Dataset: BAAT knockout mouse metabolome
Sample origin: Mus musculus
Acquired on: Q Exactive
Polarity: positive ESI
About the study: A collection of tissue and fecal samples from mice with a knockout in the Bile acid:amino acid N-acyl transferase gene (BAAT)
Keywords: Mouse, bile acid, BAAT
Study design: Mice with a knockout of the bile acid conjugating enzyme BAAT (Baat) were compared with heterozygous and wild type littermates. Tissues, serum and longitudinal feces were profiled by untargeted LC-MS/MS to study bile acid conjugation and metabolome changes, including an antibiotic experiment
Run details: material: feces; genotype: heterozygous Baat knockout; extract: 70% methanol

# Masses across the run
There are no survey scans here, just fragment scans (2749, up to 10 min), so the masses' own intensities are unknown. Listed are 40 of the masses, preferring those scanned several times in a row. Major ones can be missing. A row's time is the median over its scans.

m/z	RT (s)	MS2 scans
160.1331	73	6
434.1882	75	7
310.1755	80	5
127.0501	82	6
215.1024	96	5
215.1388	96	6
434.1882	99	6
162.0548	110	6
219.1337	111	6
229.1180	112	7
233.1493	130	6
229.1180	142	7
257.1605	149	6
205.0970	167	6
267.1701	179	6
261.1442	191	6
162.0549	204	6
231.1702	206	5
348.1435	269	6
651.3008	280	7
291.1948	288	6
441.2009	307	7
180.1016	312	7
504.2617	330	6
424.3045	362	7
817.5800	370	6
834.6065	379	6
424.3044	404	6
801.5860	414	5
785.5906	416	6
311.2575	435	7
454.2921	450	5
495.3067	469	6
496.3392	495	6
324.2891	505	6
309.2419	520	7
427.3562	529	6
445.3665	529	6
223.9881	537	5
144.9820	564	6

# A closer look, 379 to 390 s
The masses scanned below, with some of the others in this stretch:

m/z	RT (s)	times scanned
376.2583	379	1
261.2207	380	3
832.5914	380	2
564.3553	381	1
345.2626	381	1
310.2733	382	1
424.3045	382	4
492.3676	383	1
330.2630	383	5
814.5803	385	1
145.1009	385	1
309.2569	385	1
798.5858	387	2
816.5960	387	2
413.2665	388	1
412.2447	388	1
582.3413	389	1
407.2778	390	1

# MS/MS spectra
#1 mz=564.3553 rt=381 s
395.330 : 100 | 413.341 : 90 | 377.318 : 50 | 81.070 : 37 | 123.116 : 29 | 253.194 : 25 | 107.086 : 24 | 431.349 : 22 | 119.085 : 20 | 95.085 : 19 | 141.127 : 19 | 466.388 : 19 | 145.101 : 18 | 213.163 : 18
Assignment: C28H54NO8S+; most likely C28H50O8S as [M+NH4]+. No structure assigned. (p = 0.98).
Peak formulas, by exact mass:
  m/z 466.388 C28H52NO4+ (H2O4S lost)
  m/z 253.194 C19H25+
  m/z 213.163 C16H21+
  m/z 145.101 C11H13+
  m/z 141.127 C9H17O+
  m/z 123.116 C9H15+
  m/z 119.085 C9H11+
  m/z 107.086 C8H11+
  m/z 95.085 C7H11+
  m/z 81.070 C6H9+

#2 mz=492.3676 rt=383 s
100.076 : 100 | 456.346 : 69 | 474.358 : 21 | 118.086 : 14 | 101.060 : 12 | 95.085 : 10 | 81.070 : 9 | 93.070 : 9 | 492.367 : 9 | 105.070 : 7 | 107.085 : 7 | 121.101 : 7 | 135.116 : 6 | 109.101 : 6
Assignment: Likely Val-DCA, CC(C)C(NC(=O)CCC(C)C1CCC2C3CCC4CC(O)CCC4(C)C3CC(O)C12C)C(=O)O or a close isomer (C29H49NO5, [M+H]+). (p = 0.71). Likely class: Steroids and steroid derivatives.
Peak formulas, by exact mass:
  m/z 492.367 C29H50NO5+ (precursor)
  m/z 474.358 C29H48NO4+ (H2O lost)
  m/z 456.346 C29H46NO3+ (2 H2O lost)
  m/z 135.116 C10H15+
  m/z 121.101 C9H13+
  m/z 118.086 C5H12NO2+
  m/z 109.101 C8H13+
  m/z 107.085 C8H11+
  m/z 105.070 C8H9+
  m/z 101.060 C5H9O2+
  m/z 100.076 C5H10NO+
  m/z 95.085 C7H11+
  m/z 93.070 C7H9+
  m/z 81.070 C6H9+

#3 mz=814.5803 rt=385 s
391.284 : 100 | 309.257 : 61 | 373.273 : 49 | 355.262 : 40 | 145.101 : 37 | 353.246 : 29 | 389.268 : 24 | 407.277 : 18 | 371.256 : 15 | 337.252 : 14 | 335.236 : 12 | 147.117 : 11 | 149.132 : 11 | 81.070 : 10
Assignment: Best ion formula, uncertain: C48H80NO9+. This ion alone may not settle the call. (p = 0.79).
Peak formulas, by exact mass:
  m/z 391.284 C24H39O4+
  m/z 389.268 C24H37O4+
  m/z 373.273 C24H37O3+
  m/z 371.256 C24H35O3+
  m/z 355.262 C24H35O2+
  m/z 353.246 C24H33O2+
  m/z 337.252 C24H33O+
  m/z 335.236 C24H31O+
  m/z 309.257 C23H33+
  m/z 149.132 C11H17+
  m/z 147.117 C11H15+
  m/z 145.101 C11H13+
  m/z 81.070 C6H9+

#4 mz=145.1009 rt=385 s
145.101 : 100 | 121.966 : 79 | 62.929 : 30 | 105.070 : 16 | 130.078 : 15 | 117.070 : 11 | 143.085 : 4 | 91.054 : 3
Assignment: Composition C11H13+; not identified further. A better scan would help confirm this.

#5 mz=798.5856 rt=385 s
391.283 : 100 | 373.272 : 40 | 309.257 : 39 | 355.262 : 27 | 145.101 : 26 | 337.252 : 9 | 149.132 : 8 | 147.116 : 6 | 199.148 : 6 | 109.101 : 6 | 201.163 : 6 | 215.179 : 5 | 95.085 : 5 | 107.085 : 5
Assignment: Likely 12-Ketolithocholic acid, CC(CCC(=O)O)C1CCC2C3CCC4CC(O)CCC4(C)C3CC(=O)C12C or a close isomer (C24H38O4, [2M+NH4]+). (p = 0.78). Likely class: Steroids and steroid derivatives. This ion alone may not settle the call.
Peak formulas, by exact mass:
  m/z 391.283 C24H39O4+
  m/z 373.272 C24H37O3+
  m/z 355.262 C24H35O2+
  m/z 337.252 C24H33O+
  m/z 309.257 C23H33+
  m/z 215.179 C16H23+
  m/z 201.163 C15H21+
  m/z 199.148 C15H19+
  m/z 149.132 C11H17+
  m/z 147.116 C11H15+
  m/z 145.101 C11H13+
  m/z 109.101 C8H13+
  m/z 107.085 C8H11+
  m/z 95.085 C7H11+

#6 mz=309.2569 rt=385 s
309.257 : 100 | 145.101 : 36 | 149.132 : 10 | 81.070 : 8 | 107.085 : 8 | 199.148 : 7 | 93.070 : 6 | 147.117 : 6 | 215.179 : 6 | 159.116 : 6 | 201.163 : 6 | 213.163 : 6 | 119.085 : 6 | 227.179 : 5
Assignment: Best ion formula, uncertain: C23H33+. A better scan would help confirm this. (p = 0.83).
Peak formulas, by exact mass:
  m/z 309.257 C23H33+ (precursor)
  m/z 227.179 C17H23+ (C6H10 lost)
  m/z 215.179 C16H23+ (C7H10 lost)
  m/z 213.163 C16H21+ (C7H12 lost)
  m/z 201.163 C15H21+
  m/z 199.148 C15H19+
  m/z 159.116 C12H15+
  m/z 149.132 C11H17+
  m/z 147.117 C11H15+
  m/z 145.101 C11H13+
  m/z 119.085 C9H11+
  m/z 107.085 C8H11+
  m/z 93.070 C7H9+
  m/z 81.070 C6H9+

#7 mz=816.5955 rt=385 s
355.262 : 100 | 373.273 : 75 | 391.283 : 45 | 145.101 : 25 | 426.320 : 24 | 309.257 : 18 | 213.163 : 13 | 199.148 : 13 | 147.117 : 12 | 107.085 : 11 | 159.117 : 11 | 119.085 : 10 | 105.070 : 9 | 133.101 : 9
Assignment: Low-mass fragments fit 159.117 C12H15+, 147.117 C11H15+, 145.101 C11H13+, 133.101 C10H13+, 119.085 C9H11+, 107.085 C8H11+, 105.070 C8H9+. No formula scored well. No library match.

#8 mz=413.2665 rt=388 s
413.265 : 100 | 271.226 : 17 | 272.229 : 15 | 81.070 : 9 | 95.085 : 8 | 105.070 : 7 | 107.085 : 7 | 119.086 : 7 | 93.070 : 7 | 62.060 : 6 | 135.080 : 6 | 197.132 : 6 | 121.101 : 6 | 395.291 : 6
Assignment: Best ion formula, uncertain: C24H38NaO4+. A better scan would help confirm this. (p = 0.88).
Peak formulas, by exact mass:
  m/z 413.265 C24H38NaO4+ (precursor)
  m/z 271.226 C16H31O3+
  m/z 197.132 C15H17+
  m/z 135.080 C9H11O+
  m/z 121.101 C9H13+
  m/z 119.086 C9H11+
  m/z 107.085 C8H11+
  m/z 105.070 C8H9+
  m/z 95.085 C7H11+
  m/z 93.070 C7H9+
  m/z 81.070 C6H9+
Chance of each structure for C24H38O4 [M+Na]+:
  12-Ketolithocholic acid, CC(CCC(=O)O)C1CCC2C3CCC4CC(O)CCC4(C)C3CC(=O)C12C (0.15)
  3a,7k-chenodeoxy-cholic-acid, CC(CCC(=O)O)C1CCC2C3C(=O)CC4CC(O)CCC4(C)C3CCC12C (0.07)
  CC(CCC(=O)O)C1CCC2C3CC(=O)C4CC(O)CCC4(C)C3CCC12C (0.05)
  COC(=O)CC(C)C1CCC2C3C(O)CC4CC(=O)CCC4(C)C3CCC12C (0.03)
  other (0.70)

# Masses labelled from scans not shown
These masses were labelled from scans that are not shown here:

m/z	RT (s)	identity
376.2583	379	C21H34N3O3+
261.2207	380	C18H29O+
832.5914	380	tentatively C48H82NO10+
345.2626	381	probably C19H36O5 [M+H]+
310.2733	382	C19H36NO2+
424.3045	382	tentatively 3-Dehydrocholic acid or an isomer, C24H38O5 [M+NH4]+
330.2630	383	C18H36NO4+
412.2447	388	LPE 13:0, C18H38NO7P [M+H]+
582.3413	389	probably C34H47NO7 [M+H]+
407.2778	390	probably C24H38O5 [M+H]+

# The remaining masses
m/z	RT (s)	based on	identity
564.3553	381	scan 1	probably C28H50O8S [M+NH4]+
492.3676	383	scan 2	likely Val-DCA or an isomer, C29H49NO5 [M+H]+
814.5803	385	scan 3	tentatively C48H80NO9+
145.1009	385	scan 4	probably C11H13+
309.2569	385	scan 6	tentatively C23H33+
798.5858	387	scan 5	likely 12-Ketolithocholic acid or an isomer, C24H38O4 [2M+NH4]+
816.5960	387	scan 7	unknown
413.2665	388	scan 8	tentatively C24H38NaO4+